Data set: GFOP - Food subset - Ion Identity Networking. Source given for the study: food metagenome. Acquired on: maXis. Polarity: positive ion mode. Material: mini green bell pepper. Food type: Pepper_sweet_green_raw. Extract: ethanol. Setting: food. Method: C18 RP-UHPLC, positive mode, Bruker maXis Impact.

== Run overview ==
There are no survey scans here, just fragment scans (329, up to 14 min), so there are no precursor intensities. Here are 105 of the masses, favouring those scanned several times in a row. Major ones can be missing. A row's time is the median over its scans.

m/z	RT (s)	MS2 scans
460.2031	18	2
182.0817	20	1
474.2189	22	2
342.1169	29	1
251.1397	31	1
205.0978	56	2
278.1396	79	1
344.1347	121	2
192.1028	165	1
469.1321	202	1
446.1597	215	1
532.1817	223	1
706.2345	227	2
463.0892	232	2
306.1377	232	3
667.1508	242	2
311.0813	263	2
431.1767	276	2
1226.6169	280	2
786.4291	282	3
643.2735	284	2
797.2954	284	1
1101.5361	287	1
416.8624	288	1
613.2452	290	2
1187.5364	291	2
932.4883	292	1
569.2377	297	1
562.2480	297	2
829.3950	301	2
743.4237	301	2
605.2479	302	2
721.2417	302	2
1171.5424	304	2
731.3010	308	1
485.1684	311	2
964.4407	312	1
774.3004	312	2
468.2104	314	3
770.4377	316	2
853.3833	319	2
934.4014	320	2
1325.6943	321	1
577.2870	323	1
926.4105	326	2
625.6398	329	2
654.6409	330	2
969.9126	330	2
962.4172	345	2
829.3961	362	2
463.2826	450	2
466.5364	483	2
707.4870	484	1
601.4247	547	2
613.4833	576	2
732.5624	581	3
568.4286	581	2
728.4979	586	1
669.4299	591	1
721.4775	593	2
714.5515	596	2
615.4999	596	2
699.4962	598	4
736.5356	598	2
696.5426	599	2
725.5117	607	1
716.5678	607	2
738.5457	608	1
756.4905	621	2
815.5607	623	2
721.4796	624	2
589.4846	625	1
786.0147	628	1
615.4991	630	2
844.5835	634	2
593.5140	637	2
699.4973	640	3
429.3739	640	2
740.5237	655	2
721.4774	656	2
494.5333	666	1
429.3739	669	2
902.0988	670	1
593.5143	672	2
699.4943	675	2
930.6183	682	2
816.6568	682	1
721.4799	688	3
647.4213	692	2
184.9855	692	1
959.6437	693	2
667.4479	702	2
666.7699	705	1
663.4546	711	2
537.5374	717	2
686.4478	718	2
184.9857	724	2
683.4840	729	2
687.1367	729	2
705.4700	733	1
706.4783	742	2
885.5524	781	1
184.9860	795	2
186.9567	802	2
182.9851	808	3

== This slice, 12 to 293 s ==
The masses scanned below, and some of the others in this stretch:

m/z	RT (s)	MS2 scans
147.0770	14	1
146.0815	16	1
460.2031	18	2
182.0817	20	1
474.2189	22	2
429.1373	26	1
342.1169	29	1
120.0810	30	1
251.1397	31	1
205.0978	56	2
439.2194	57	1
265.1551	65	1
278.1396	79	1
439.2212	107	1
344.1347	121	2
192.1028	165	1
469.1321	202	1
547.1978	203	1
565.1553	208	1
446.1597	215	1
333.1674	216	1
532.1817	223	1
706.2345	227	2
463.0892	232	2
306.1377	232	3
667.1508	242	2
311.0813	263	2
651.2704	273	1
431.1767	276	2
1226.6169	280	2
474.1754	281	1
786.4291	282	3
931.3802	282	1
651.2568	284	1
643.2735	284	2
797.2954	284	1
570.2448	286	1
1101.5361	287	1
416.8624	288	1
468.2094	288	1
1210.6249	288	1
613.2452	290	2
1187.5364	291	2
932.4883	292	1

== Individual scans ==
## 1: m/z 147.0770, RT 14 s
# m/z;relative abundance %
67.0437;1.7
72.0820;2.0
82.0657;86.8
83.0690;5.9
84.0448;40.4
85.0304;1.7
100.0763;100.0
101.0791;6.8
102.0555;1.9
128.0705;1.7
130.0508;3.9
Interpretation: Ion formula C5H11N2O3+; adduct and structure open.

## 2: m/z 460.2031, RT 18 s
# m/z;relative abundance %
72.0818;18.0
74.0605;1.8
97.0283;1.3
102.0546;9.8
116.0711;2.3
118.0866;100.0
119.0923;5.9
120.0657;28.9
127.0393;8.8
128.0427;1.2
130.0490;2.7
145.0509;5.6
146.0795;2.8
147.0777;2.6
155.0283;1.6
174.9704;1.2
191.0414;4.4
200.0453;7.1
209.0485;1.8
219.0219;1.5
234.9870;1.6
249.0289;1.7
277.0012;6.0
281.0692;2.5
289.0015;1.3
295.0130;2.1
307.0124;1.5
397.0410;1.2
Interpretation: Fragments with one fitting formula: 127.0393 C6H7O3+, 120.0657 C4H10NO3+, 118.0866 C5H12NO2+, 102.0546 C4H8NO2+, 72.0818 C4H10N+.

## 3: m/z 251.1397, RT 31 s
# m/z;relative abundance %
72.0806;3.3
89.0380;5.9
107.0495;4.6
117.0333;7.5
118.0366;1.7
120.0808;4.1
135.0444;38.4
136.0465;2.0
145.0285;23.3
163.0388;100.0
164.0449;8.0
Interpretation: Likely Caffeoyl putrescin, NCCCCNC(=O)C=Cc1ccc(O)c(O)c1 (C13H18N2O3, [M+H]+). Confidence 0.88.
Peak assignments: 89.0380: C7H5+ (loss of C6H14N2O3); 107.0495: C7H7O+ (loss of C6H12N2O2); 117.0333: C8H5O+ (loss of C5H14N2O2); 120.0808: C8H10N+ (loss of C5H9NO3); 135.0444: C8H7O2+ (piece *C=Cc1ccc(O)c(O)c1); 163.0388: C9H7O3+ caffeoyl acylium
Candidates for C13H18N2O3 [M+H]+, with the chance of each: 0.88 Caffeoyl putrescin, NCCCCNC(=O)C=Cc1ccc(O)c(O)c1; 0.12 something else

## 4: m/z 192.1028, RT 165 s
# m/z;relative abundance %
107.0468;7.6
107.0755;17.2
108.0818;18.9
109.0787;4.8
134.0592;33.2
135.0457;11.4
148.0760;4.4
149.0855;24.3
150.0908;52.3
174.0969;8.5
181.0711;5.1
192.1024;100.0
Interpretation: Ion formula C11H14NO2+; adduct and structure open. This scan alone may not settle the call.

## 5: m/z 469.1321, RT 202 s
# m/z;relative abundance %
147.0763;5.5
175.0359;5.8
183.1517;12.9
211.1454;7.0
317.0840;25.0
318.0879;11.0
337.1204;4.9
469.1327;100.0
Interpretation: Likely Gaultherin, COC(=O)c1ccccc1OC1OC(COC2OCC(O)C(O)C2O)C(O)C(O)C1O or a close isomer (C19H26O12, [M+Na]+). Confidence 0.71.
Peak assignments: 175.0359: C8H8NaO3+; 317.0840: C11H18NaO9+ (loss of C8H8O3); 469.1327: C19H26NaO12+ precursor

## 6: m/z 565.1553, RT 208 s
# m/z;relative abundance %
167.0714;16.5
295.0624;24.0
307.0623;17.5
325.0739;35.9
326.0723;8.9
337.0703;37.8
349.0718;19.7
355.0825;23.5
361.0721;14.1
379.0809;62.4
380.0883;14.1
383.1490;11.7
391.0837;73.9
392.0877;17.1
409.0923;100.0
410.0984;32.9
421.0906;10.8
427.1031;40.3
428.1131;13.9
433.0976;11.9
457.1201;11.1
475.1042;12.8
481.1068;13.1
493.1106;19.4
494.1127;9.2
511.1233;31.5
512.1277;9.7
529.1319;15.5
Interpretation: Ion formula C26H29O14+; adduct and structure open.

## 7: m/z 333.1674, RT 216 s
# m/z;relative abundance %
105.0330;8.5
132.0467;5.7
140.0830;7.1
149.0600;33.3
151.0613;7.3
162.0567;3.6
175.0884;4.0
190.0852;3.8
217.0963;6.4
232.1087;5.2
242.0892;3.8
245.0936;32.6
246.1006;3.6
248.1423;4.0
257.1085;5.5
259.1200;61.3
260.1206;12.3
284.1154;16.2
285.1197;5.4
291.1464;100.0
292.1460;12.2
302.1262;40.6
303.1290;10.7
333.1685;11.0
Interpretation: Tentative composition C15H21N6O3+. Confidence 0.71.
Peak assignments: 105.0330: C7H5O+; 149.0600: C9H9O2+ (loss of C6H12N6O); 151.0613: C6H7N4O+ (loss of C9H14N2O2); 232.1087: C12H14N3O2+ (loss of C3H7N3O); 245.0936: C13H13N2O3+ (loss of C2H8N4); 259.1200: C13H15N4O2+ (loss of C2H6N2O); 284.1154: C14H14N5O2+; 291.1464: C14H19N4O3+ (loss of CH2N2); 302.1262: C14H16N5O3+ (loss of CH5N); 333.1685: C15H21N6O3+ precursor

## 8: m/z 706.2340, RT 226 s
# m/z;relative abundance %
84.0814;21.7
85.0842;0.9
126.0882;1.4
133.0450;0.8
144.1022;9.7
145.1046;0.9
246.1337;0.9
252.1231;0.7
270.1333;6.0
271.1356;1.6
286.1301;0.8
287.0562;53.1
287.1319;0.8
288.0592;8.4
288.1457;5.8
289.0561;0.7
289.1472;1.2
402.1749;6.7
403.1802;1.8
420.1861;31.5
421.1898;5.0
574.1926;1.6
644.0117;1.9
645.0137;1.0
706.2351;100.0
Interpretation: Ion C33H40NO16+, likely [M+H]+ of C33H39NO16; structure open. Confidence 0.85.
Peak assignments: 84.0814: C5H10N+; 144.1022: C7H14NO2+; 270.1333: C13H20NO5+; 287.0562: C15H11O6+; 288.1457: C13H22NO6+; 402.1749: C18H28NO9+; 420.1861: C18H30NO10+; 706.2351: C33H40NO16+ precursor

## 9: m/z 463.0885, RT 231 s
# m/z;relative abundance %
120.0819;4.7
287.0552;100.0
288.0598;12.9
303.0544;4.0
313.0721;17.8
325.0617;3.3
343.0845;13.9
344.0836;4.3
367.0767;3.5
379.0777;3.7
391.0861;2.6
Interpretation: Ion C21H19O12+, likely [M+H]+ of C21H18O12; structure open. Confidence 0.75. Class: Flavonoids.
Peak assignments: 287.0552: C15H11O6+ (loss of C6H8O6); 313.0721: C17H13O6+ (loss of C4H6O6)
Candidates, with the chance of each: 0.21 Scutellarein-7-glucuronide, O=C(O)C1OC(Oc2cc3oc(-c4ccc(O)cc4)cc(=O)c3c(O)c2O)C(O)C(O)C1O as [M+H]+; 0.09 Luteolin 7-glucuronide, O=C(O)C1OC(Oc2cc(O)c3c(=O)cc(-c4ccc(O)c(O)c4)oc3c2)C(O)C(O)C1O as [M+H]+; 0.06 O=C(O)C1OC(Oc2cc(O)c3cc(O)c(-c4ccc(O)c(O)c4)[o+]c3c2)C(O)C(O)C1O as [M]+; 0.05 O=C(O)C1OC(Oc2cc3c(O)cc(O)cc3[o+]c2-c2ccc(O)c(O)c2)C(O)C(O)C1O as [M]+; 0.59 something else

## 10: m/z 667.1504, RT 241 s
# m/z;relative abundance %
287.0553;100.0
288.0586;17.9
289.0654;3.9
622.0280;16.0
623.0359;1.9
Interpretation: Tentatively Luteolin 7-O-(2-apiosyl-6-malonyl)-glucoside, O=C(O)CC(=O)OCC1OC(Oc2cc(O)c3c(=O)cc(-c4ccc(O)c(O)c4)oc3c2)C(OC2OCC(O)(CO)C2O)C(O)C1O or a related isomer (C29H30O18, [M+H]+). Confidence 0.51.
Peak assignments: 287.0553: C15H11O6+
Candidates, with the chance of each: 0.32 Luteolin 7-O-(2-apiosyl-6-malonyl)-glucoside, O=C(O)CC(=O)OCC1OC(Oc2cc(O)c3c(=O)cc(-c4ccc(O)c(O)c4)oc3c2)C(OC2OCC(O)(CO)C2O)C(O)C1O as [M+H]+; 0.08 Cyanidin 3-(6''-malonylsambubioside), O=C(O)CC(=O)OCC1OC(Oc2cc3c(O)cc(O)cc3[o+]c2-c2ccc(O)c(O)c2)C(OC2OCC(O)C(O)C2O)C(O)C1O as [M]+; 0.60 something else

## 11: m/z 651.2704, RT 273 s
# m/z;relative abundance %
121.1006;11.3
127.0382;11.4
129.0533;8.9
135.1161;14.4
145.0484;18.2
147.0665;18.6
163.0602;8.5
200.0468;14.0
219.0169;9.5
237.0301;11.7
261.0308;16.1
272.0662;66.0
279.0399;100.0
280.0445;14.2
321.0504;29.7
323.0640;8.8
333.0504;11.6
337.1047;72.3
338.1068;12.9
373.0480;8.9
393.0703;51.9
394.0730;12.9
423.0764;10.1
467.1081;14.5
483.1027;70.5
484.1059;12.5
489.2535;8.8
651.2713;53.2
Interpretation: Fragments with one fitting formula: 135.1161 C10H15+, 121.1006 C9H13+.

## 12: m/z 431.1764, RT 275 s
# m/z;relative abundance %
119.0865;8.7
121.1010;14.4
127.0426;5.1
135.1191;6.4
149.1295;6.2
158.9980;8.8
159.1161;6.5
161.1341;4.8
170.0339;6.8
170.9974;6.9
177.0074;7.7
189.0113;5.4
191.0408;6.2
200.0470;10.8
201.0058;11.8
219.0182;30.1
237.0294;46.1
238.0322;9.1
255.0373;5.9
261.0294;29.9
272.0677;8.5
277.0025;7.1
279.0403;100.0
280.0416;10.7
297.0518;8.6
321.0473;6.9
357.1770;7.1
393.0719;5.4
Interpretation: Fragments with one fitting formula: 121.1010 C9H13+, 119.0865 C9H11+.

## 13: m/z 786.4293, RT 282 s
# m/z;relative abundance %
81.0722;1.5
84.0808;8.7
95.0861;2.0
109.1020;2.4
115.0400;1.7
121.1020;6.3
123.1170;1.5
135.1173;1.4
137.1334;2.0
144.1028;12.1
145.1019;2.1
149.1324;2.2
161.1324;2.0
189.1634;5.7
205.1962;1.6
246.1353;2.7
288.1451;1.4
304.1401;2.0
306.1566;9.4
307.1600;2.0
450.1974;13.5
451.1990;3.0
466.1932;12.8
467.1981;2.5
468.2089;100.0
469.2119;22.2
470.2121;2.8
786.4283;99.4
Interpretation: Fragments with one fitting formula: 144.1028 C7H14NO2+, 121.1020 C9H13+, 84.0808 C5H10N+.

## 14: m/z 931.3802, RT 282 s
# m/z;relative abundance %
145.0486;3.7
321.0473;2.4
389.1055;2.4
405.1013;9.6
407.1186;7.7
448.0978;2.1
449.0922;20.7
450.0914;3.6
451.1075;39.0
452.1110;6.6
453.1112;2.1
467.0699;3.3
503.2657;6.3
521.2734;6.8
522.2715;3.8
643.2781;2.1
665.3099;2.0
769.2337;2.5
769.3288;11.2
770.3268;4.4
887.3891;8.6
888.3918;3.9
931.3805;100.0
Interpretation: Tentative composition C41H64NaO22+. Confidence 0.69.
Peak assignments: 321.0473: C11H13O11+; 389.1055: C14H22NaO11+; 503.2657: C28H39O8+; 769.2337: C29H46NaO22+ (loss of C12H18); 887.3891: C40H64NaO20+ (loss of CO2); 931.3805: C41H64NaO22+ precursor

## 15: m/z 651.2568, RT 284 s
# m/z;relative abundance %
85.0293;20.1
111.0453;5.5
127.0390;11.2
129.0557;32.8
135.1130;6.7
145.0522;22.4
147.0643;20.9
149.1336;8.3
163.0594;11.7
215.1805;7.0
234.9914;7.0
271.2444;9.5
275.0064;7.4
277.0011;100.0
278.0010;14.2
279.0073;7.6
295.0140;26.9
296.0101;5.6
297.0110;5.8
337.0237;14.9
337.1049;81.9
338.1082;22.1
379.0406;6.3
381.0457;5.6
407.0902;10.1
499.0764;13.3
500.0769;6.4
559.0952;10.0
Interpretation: Fragments with one fitting formula: 149.1336 C11H17+, 135.1130 C5H15N2O2+, 129.0557 C6H9O3+, 85.0293 C4H5O2+.

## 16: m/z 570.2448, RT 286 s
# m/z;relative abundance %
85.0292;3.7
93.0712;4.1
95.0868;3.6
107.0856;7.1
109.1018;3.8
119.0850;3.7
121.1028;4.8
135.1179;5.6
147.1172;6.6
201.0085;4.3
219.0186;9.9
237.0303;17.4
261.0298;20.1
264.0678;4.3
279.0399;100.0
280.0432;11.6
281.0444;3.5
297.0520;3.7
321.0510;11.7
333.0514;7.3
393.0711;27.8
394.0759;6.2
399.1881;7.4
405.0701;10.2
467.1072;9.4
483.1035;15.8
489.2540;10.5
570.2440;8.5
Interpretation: Fragments with one fitting formula: 147.1172 C11H15+, 135.1179 C10H15+, 107.0856 C8H11+.

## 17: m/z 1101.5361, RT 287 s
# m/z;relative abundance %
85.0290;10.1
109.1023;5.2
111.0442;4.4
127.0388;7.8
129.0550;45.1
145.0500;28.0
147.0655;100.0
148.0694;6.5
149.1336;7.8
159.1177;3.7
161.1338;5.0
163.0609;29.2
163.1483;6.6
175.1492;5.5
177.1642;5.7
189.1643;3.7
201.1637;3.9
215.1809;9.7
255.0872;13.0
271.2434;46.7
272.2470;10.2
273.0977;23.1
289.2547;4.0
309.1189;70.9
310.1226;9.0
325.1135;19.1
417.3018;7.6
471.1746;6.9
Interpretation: Ion C50H85O26+, likely [M+H]+ of C50H84O26; structure open. Confidence 0.98.
Peak assignments: 85.0290: C4H5O2+; 111.0442: C6H7O2+; 127.0388: C6H7O3+; 129.0550: C6H9O3+; 145.0500: C6H9O4+; 147.0655: C6H11O4+; 149.1336: C11H17+; 163.0609: C6H11O5+; 163.1483: C12H19+; 175.1492: C13H19+; 177.1642: C13H21+; 215.1809: C16H23+; 255.0872: C12H15O6+; 271.2434: C20H31+; 273.0977: C12H17O7+; 289.2547: C20H33O+; 309.1189: C12H21O9+; 325.1135: C12H21O10+; 417.3018: C26H41O4+; 471.1746: C36H23O+
Candidates for C50H84O26 [M+H]+, with the chance of each: 0.20 C=CC(C)(CCC=C(C)CCC=C(C)CCC=C(C)COC1OC(COC2OC(C)C(O)C(O)C2O)C(O)C(O)C1OC1OC(CO)C(O)C(O)C1O)OC1OC(CO)C(O)C(O)C1OC1OC(CO)C(O)C(O)C1O; 0.17 Capsianoside III, C=CC(C)(CCC=C(C)CCC=C(C)CCC=C(C)COC1OC(CO)C(O)C(O)C1OC1OC(COC2OC(C)C(O)C(O)C2O)C(O)C(O)C1O)OC1OC(CO)C(O)C(O)C1OC1OC(CO)C(O)C(O)C1O; 0.05 C=CC(C)(CCC=C(C)CCC=C(C)CCC=C(C)COC1OC(COC2OC(C)C(O)C(O)C2O)C(O)C(O)C1OC1OC(CO)C(O)C(O)C1O)OC1OC(CO)C(OC2OC(CO)C(O)C(O)C2O)C(O)C1O; 0.04 C=CC(C)(CCC=C(C)CCC=C(C)C(O)CC=C(C)COC1OC(COC2OC(C)C(O)C(O)C2O)C(OC2OC(C)C(O)C(O)C2O)C(O)C1O)OC1OC(CO)C(O)C(O)C1OC1OC(CO)C(O)C(O)C1O; 0.54 something else

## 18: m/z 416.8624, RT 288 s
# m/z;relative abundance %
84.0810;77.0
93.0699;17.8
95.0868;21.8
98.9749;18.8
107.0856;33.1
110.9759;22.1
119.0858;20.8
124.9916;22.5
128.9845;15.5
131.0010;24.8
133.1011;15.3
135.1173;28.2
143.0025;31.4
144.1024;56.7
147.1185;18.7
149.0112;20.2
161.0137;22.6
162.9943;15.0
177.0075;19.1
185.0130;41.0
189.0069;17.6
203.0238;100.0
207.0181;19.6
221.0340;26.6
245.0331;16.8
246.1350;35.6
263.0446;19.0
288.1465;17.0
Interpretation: Fragments with one fitting formula: 144.1024 C7H14NO2+, 135.1173 C10H15+, 133.1011 C10H13+, 119.0858 C9H11+, 107.0856 C8H11+, 93.0699 C7H9+, 84.0810 C5H10N+. Commonly read as 84.0810 (lysine or pipecolate immonium), though other structures fit.

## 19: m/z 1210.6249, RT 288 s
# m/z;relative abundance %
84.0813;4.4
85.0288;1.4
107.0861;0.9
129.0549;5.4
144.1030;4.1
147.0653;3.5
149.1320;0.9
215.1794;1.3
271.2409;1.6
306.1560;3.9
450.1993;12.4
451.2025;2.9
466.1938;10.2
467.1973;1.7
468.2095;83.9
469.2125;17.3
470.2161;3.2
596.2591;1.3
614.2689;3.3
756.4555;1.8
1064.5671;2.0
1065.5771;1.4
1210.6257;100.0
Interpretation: Tentative composition C57H96NO26+. Confidence 0.54.
Peak assignments: 84.0813: C5H10N+; 129.0549: C6H9O3+; 144.1030: C7H14NO2+; 147.0653: C6H11O4+; 306.1560: C13H24NO7+; 450.1993: C19H32NO11+; 466.1938: C19H32NO12+; 468.2095: C19H34NO12+; 1210.6257: C57H96NO26+ precursor

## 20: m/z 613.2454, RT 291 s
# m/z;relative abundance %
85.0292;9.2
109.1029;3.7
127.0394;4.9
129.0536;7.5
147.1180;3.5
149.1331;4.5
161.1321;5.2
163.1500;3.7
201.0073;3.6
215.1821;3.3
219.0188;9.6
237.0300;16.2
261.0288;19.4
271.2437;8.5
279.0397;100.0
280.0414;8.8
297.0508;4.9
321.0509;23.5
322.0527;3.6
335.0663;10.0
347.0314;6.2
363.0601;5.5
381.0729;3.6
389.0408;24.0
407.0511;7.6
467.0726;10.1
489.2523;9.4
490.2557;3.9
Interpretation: Fragments with one fitting formula: 161.1321 C12H17+, 85.0292 C4H5O2+.

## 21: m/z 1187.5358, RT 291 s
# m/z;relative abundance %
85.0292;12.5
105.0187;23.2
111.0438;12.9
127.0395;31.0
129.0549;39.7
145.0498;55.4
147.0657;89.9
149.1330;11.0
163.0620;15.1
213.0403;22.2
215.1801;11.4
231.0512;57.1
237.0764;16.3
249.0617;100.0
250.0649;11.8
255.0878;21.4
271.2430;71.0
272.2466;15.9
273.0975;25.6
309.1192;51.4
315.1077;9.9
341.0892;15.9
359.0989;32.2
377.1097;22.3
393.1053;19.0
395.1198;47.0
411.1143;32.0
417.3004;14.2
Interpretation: Fragments with one fitting formula: 149.1330 C11H17+, 127.0395 C6H7O3+, 105.0187 C3H5O4+, 85.0292 C4H5O2+.

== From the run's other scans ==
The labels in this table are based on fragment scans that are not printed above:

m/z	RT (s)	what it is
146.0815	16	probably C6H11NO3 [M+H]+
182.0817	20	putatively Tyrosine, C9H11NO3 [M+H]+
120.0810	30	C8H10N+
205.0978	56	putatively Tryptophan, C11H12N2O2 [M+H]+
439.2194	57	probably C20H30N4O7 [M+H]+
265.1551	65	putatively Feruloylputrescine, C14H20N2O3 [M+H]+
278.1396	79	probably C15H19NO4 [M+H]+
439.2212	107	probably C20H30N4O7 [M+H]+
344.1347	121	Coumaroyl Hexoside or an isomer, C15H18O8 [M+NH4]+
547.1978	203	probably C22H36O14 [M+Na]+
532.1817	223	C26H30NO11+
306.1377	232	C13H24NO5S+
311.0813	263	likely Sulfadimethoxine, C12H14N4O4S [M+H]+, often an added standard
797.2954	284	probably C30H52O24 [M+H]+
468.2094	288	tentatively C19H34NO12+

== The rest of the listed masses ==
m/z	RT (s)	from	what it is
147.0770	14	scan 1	probably C5H11N2O3+
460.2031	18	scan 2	unlabelled
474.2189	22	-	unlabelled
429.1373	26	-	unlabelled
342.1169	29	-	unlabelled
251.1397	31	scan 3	likely Caffeoyl putrescin, C13H18N2O3 [M+H]+
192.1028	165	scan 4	probably C11H14NO2+
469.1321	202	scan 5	likely Gaultherin or an isomer, C19H26O12 [M+Na]+
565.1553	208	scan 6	probably C26H29O14+
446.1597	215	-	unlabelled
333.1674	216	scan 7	tentatively C15H21N6O3+
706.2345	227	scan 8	probably C33H39NO16 [M+H]+
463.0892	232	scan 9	probably C21H18O12 [M+H]+
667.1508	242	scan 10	tentatively Luteolin 7-O-(2-apiosyl-6-malonyl)-glucoside or an isomer, C29H30O18 [M+H]+
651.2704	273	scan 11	unlabelled
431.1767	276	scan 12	unlabelled
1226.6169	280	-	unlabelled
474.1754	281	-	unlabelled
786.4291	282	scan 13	unlabelled
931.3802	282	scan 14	tentatively C41H64NaO22+
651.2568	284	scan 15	unlabelled
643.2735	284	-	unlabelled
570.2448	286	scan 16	unlabelled
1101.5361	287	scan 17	probably C50H84O26 [M+H]+
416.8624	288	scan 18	unlabelled
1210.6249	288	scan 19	tentatively C57H96NO26+
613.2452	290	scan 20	unlabelled
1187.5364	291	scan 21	unlabelled
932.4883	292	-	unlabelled